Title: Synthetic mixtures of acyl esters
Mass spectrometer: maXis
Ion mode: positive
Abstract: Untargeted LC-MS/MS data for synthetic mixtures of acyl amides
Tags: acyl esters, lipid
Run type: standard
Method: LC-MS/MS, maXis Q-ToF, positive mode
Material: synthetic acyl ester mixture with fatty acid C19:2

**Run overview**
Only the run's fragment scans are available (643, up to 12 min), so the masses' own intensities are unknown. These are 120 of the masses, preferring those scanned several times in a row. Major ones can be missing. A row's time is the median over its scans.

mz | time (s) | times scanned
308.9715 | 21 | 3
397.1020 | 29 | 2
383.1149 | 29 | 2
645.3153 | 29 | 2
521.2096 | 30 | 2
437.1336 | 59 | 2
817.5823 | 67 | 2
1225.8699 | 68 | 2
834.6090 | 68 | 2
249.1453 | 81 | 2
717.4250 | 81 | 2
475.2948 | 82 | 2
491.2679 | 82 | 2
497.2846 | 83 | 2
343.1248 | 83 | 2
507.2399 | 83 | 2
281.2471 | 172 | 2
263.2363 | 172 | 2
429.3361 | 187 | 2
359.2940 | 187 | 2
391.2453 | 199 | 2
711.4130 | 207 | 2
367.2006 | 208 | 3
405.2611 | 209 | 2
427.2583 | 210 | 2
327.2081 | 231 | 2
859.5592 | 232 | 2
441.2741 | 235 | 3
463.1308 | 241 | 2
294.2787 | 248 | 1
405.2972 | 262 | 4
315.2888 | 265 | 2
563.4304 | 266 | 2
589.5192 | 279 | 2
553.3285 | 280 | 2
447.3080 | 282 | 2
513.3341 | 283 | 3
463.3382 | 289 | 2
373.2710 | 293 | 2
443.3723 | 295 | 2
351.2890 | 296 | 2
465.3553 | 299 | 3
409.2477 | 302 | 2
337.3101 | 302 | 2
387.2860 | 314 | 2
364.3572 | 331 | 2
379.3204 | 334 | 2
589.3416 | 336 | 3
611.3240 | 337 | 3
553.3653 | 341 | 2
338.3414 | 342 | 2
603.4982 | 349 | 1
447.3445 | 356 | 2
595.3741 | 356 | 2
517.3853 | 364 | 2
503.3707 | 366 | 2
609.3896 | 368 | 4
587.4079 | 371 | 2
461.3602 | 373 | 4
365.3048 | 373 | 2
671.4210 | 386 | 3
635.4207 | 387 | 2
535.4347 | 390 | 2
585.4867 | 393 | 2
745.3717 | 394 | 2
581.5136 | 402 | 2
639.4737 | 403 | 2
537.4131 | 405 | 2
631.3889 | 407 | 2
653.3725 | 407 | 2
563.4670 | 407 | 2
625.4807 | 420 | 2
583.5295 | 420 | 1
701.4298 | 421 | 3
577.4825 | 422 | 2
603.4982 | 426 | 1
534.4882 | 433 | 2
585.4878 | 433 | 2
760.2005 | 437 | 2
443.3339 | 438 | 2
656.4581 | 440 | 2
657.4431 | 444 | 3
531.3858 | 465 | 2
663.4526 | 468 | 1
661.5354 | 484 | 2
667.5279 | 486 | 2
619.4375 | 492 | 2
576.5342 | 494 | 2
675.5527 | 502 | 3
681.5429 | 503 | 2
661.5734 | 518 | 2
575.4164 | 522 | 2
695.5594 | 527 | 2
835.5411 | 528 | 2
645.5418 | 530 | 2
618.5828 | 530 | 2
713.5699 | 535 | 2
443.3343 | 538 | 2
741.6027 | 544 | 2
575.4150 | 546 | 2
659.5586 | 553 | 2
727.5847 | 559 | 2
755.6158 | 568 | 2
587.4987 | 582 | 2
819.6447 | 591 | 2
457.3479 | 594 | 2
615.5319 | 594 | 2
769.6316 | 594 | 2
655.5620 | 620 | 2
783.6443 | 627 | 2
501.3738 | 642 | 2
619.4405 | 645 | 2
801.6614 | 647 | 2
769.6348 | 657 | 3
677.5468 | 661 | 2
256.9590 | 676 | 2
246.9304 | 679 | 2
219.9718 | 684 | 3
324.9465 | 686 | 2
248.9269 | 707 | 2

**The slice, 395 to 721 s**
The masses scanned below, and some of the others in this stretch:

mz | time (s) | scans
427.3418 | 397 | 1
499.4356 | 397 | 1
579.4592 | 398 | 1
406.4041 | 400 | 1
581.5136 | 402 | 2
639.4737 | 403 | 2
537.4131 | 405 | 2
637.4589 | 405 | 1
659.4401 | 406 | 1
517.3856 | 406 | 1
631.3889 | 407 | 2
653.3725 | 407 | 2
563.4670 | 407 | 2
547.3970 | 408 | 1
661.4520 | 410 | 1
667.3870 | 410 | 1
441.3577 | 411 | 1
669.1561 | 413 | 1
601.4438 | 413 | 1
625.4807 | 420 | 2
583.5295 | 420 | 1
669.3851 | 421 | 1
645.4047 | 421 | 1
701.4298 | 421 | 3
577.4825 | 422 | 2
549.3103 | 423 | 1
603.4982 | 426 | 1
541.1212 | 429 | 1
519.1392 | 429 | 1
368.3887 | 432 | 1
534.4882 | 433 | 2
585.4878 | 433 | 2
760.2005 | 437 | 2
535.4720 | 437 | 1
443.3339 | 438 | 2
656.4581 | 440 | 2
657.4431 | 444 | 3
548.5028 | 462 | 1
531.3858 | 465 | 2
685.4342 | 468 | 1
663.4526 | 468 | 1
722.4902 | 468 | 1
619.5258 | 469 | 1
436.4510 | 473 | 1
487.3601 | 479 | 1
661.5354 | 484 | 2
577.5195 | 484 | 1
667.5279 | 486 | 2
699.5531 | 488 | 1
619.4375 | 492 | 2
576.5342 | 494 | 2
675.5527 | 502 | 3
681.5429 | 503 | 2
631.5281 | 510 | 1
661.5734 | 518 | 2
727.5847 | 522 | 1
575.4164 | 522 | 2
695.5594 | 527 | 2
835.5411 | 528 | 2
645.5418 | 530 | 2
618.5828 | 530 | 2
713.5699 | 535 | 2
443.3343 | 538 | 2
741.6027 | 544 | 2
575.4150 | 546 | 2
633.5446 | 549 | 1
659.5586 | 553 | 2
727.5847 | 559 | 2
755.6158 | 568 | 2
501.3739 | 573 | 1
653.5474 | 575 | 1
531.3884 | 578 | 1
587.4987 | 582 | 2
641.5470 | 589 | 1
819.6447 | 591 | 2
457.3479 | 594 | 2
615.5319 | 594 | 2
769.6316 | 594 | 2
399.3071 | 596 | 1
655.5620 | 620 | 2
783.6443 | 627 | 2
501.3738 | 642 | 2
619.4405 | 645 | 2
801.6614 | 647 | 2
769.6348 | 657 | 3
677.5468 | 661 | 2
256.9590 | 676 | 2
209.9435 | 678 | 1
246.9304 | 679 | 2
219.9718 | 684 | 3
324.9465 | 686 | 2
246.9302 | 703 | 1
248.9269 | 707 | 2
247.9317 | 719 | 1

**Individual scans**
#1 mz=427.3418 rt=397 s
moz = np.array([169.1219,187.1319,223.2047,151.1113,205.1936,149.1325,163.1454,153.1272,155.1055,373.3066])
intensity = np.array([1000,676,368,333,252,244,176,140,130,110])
Tentative composition C25H47O5+. (p = 0.60).
Fragment ions:
151.1113 = C10H15O+
153.1272 = C10H17O+
155.1055 = C9H15O2+
169.1219 = C10H17O2+
187.1319 = C10H19O3+
205.1936 = C15H25+
223.2047 = C15H27O+
373.3066 = C25H41O2+ (3 H2O lost)

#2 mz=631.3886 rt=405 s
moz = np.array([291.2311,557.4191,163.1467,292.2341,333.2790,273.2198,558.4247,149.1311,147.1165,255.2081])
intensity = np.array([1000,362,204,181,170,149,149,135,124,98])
By mass alone: 147.1165 C11H15+.

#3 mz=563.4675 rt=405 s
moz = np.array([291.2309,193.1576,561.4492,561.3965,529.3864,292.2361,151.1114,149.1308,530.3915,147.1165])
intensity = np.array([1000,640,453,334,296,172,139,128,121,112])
C35H63O5+; most likely C35H62O5 as [M+H]+. No structure assigned. (p = 0.87). Likely class: Fatty Acyls.
Fragment ions:
147.1165 = C11H15+
151.1114 = C10H15O+
193.1576 = C13H21O+

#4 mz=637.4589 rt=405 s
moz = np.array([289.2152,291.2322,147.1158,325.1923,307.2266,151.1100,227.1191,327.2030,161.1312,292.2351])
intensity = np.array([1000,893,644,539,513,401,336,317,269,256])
By mass alone: 161.1312 C12H17+, 147.1158 C11H15+.

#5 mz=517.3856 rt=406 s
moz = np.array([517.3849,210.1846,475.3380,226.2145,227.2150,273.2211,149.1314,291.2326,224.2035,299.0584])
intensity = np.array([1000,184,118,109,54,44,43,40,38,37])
Tentative composition C30H54NaO5+. Another ion of the same compound would help confirm this.

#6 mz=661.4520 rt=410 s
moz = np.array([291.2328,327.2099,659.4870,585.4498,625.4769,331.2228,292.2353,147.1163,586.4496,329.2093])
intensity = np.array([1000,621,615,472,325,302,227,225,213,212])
By mass alone: 147.1163 C11H15+.

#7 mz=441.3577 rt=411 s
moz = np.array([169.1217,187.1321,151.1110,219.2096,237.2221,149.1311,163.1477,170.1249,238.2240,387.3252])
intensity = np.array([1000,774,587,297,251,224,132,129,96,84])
C26H49O5+; most likely C26H48O5 as [M+H]+. No structure assigned. (p = 0.82). Likely class: Fatty Acyls.
Fragment ions:
151.1110 = C10H15O+
169.1217 = C10H17O2+
187.1321 = C10H19O3+
219.2096 = C16H27+

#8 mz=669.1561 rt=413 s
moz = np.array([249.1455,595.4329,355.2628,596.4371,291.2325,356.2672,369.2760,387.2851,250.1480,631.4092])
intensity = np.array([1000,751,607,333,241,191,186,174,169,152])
Likely siloxane background ion. This scan alone may not settle the call. (p = 0.93)

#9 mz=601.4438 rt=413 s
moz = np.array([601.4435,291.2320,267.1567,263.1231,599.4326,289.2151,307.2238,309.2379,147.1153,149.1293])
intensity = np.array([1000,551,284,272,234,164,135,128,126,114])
Unknown.

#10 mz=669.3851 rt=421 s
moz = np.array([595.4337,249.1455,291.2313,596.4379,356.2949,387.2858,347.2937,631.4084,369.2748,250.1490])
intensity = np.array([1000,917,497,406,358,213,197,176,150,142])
Unassigned.

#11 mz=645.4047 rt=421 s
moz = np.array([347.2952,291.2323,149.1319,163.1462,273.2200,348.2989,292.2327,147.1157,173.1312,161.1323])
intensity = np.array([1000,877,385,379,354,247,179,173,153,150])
By mass alone: 173.1312 C13H17+, 147.1157 C11H15+.

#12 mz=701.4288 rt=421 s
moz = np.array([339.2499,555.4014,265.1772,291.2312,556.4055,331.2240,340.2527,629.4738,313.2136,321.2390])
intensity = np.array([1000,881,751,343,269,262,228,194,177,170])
Unknown.

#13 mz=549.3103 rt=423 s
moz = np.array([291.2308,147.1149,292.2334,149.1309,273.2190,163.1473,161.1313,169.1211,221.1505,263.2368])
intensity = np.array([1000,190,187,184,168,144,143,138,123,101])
By mass alone: 169.1211 C10H17O2+, 161.1313 C12H17+.

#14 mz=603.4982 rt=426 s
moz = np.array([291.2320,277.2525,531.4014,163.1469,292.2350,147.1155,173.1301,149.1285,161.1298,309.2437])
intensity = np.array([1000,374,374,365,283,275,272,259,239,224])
Tentative composition C38H67O5+.

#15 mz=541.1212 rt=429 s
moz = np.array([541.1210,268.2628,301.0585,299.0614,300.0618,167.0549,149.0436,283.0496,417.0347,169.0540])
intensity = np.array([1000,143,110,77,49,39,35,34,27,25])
By mass alone: 167.0549 C6H7N4O2+, 149.0436 C5H9O5+.

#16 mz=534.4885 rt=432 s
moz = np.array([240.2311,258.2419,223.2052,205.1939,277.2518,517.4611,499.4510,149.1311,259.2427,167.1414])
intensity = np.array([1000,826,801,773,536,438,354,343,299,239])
Composition C34H64NO3+; not identified further. (p = 0.95).
Fragment ions:
167.1414 = C11H19O+
205.1939 = C15H25+
223.2052 = C15H27O+
240.2311 = C15H30NO+
258.2419 = C15H32NO2+
277.2518 = C19H33O+

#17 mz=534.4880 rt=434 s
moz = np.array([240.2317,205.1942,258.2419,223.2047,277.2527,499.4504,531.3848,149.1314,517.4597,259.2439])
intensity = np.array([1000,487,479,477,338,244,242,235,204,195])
Composition C34H64NO3+; not identified further. (p = 0.95).
Fragment ions:
205.1942 = C15H25+
223.2047 = C15H27O+
240.2317 = C15H30NO+
258.2419 = C15H32NO2+
517.4597 = C34H61O3+ (NH3 lost)

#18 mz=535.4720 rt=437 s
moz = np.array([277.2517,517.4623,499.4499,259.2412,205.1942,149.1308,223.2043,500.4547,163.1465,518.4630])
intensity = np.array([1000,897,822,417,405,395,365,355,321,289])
*OCCCCCCCCCCCCCCC(=O)O with * = one 19:2 acyl chain, C34H62O4, [M+H]+ (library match).
Fragment ions:
205.1942 = C15H25+
223.2043 = C15H27O+
259.2412 = C19H31+
277.2517 = C19H33O+

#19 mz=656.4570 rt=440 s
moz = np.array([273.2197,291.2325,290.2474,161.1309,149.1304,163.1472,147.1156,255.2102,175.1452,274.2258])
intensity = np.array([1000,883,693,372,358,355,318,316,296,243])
By mass alone: 147.1156 C11H15+.

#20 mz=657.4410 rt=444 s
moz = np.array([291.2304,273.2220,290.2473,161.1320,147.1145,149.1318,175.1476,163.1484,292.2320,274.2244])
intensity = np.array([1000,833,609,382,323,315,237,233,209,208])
By mass alone: 161.1320 C12H17+.

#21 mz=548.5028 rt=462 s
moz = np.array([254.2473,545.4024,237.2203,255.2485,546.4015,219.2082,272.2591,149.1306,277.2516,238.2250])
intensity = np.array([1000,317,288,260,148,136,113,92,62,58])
Tentative composition C35H66NO3+.

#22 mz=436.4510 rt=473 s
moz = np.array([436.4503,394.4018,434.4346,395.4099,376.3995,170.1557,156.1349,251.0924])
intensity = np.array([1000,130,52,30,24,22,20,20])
Tentative composition C29H58NO+. (p = 0.74).
Fragment ions:
394.4018 = C26H52NO+ (C3H6 lost)
436.4503 = C29H58NO+ precursor

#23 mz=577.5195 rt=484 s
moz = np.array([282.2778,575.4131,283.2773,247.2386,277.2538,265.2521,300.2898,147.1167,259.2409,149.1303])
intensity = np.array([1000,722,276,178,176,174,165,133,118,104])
Tentative composition C37H69O4+. Some main peaks are unassigned, so the spectrum may be mixed.

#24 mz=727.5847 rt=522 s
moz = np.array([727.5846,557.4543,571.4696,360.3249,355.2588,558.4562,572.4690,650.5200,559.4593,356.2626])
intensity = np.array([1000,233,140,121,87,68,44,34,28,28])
C44H80NaO6+; most likely C44H80O6 as [M+Na]+. No structure assigned. (p = 0.88). Likely class: Glycerolipids. This scan alone may not settle the call.
Fragment ions:
355.2588 = C22H36NaO2+
557.4543 = C36H61O4+
571.4696 = C37H63O4+
727.5846 = C44H80NaO6+ precursor

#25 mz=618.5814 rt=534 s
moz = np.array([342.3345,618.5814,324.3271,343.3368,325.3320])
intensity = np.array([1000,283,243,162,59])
Tentative composition C40H76NO3+. This scan alone may not settle the call. (p = 0.76).
Fragment ions:
342.3345 = C21H44NO2+
618.5814 = C40H76NO3+ precursor

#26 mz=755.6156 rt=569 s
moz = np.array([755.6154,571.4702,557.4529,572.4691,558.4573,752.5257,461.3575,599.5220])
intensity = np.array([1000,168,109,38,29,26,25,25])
Tentative composition C48H83O6+.
Fragment ions:
557.4529 = C36H61O4+ (C12H22O2 lost)
571.4702 = C37H63O4+ (C11H20O2 lost)
599.5220 = C36H71O6+ (C12H12 lost)
755.6154 = C48H83O6+ precursor

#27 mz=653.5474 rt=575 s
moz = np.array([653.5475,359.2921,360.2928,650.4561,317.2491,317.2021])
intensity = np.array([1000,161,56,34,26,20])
C41H74NaO4+; most likely C41H74O4 as [M+Na]+. No structure assigned. Another ion of the same compound would help confirm this. (p = 0.74).
Fragment ions:
359.2921 = C24H39O2+
653.5475 = C41H74NaO4+ precursor

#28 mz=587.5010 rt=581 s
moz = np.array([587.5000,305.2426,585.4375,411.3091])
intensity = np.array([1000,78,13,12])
Composition C36H68NaO4+; not identified further. (p = 0.91).
Fragment ions:
305.2426 = C18H34NaO2+
587.5000 = C36H68NaO4+ precursor

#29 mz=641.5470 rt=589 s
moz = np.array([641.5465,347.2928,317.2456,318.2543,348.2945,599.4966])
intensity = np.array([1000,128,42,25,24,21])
C40H74NaO4+; most likely C40H74O4 as [M+Na]+. No structure assigned. Another ion of the same compound would help confirm this. (p = 0.73).
Fragment ions:
317.2456 = C21H33O2+
318.2543 = C21H34O2+•
347.2928 = C23H39O2+
599.4966 = C37H68NaO4+ (C3H6 lost)
641.5465 = C40H74NaO4+ precursor

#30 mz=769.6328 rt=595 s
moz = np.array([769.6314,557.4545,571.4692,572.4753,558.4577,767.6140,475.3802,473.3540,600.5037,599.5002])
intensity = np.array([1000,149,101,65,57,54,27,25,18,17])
Tentative composition C49H85O6+.
Fragment ions:
557.4545 = C36H61O4+
571.4692 = C37H63O4+ (C12H22O2 lost)
572.4753 = C37H64O4+•
599.5002 = C39H67O4+ (C10H18O2 lost)
769.6314 = C49H85O6+ precursor

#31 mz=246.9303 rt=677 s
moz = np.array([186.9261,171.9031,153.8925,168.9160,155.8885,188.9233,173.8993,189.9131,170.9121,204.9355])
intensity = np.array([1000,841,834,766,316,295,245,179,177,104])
Likely inorganic or metal-containing ion. (p = 0.80)

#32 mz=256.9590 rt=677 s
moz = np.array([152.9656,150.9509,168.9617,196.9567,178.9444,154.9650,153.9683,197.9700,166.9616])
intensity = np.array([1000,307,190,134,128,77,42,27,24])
Likely inorganic or metal-containing ion. (p = 0.80)

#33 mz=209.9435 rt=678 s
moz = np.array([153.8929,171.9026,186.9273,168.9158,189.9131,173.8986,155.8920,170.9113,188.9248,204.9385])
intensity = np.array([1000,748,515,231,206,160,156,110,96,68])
Likely inorganic or metal-containing ion. (p = 0.80)

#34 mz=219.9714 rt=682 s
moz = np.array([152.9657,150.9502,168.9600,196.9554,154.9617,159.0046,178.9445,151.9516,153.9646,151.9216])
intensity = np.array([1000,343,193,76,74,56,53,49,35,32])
Likely inorganic or metal-containing ion. (p = 0.80)

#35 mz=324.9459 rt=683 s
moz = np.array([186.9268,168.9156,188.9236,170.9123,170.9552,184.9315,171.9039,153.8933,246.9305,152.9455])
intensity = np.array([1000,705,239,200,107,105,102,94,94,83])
Likely inorganic or metal-containing ion. (p = 0.80)

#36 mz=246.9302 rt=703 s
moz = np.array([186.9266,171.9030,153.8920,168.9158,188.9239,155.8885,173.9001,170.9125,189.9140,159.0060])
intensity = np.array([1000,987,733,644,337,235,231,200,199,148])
Likely inorganic or metal-containing ion. (p = 0.80)

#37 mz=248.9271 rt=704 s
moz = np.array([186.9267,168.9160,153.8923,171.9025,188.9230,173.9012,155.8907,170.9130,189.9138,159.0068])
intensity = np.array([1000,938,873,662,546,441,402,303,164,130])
Likely inorganic or metal-containing ion. (p = 0.80)

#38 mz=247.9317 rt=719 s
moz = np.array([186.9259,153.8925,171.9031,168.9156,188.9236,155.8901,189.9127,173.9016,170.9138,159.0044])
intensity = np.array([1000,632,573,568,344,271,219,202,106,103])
Likely inorganic or metal-containing ion. (p = 0.80)

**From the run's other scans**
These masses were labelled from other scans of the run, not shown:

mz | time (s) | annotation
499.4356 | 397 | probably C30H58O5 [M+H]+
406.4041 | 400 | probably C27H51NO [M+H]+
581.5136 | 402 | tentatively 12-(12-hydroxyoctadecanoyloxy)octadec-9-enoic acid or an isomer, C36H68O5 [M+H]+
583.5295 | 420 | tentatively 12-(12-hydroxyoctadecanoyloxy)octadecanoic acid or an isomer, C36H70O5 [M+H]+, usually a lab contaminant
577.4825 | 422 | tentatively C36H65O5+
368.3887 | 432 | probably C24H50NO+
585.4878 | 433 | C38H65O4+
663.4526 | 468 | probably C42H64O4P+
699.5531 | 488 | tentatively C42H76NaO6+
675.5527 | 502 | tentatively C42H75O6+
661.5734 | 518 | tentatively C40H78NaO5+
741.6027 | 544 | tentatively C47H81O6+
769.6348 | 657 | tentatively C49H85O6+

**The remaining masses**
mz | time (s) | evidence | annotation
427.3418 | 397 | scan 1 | tentatively C25H47O5+
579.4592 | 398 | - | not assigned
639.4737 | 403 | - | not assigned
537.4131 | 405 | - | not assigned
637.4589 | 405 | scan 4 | not assigned
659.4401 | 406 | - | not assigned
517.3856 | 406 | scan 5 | tentatively C30H54NaO5+
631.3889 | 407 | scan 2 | not assigned
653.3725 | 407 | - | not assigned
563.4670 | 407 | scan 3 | probably C35H62O5 [M+H]+
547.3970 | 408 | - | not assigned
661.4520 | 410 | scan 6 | not assigned
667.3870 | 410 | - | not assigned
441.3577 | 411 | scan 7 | probably C26H48O5 [M+H]+
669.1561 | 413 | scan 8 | probably a siloxane background ion
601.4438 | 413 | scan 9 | not assigned
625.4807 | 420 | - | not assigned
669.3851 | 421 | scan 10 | not assigned
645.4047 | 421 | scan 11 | not assigned
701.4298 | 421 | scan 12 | not assigned
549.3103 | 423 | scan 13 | not assigned
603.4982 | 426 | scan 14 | tentatively C38H67O5+
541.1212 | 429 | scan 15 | not assigned
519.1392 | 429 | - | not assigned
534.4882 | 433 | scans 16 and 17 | C34H64NO3+
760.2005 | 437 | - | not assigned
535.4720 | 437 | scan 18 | probably C34H62O4 [M+H]+
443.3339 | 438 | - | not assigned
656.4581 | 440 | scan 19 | not assigned
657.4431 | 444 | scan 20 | not assigned
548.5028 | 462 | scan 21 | tentatively C35H66NO3+
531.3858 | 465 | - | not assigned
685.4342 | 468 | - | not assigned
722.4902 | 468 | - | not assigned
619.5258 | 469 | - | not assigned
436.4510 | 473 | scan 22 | tentatively C29H58NO+
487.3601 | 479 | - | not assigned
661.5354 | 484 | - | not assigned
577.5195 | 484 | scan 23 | tentatively C37H69O4+ (the spectrum may be mixed)
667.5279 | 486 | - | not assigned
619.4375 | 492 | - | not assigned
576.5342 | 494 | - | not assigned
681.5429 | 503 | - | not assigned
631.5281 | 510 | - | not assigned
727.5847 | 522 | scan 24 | probably C44H80O6 [M+Na]+
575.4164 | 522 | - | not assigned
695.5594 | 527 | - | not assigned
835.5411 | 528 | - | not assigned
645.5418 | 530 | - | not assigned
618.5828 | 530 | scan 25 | tentatively C40H76NO3+
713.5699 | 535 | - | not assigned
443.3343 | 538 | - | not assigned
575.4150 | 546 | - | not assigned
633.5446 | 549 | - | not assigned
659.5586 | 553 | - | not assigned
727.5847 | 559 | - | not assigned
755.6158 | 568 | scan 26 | tentatively C48H83O6+
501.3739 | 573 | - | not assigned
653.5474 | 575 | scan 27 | probably C41H74O4 [M+Na]+
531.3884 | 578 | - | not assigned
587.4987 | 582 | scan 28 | C36H68NaO4+
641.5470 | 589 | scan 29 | probably C40H74O4 [M+Na]+
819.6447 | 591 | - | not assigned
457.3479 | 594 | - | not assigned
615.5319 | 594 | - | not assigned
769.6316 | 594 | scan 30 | tentatively C49H85O6+
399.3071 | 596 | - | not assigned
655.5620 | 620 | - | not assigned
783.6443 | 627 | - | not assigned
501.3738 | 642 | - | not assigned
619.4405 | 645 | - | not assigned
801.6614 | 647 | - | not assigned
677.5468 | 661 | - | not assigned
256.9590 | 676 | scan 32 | probably an inorganic or metal-containing ion
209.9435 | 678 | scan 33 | probably an inorganic or metal-containing ion
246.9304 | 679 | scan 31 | probably an inorganic or metal-containing ion
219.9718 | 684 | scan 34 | probably an inorganic or metal-containing ion
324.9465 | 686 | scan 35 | probably an inorganic or metal-containing ion
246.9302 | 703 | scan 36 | probably an inorganic or metal-containing ion
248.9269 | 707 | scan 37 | probably an inorganic or metal-containing ion
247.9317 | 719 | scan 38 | probably an inorganic or metal-containing ion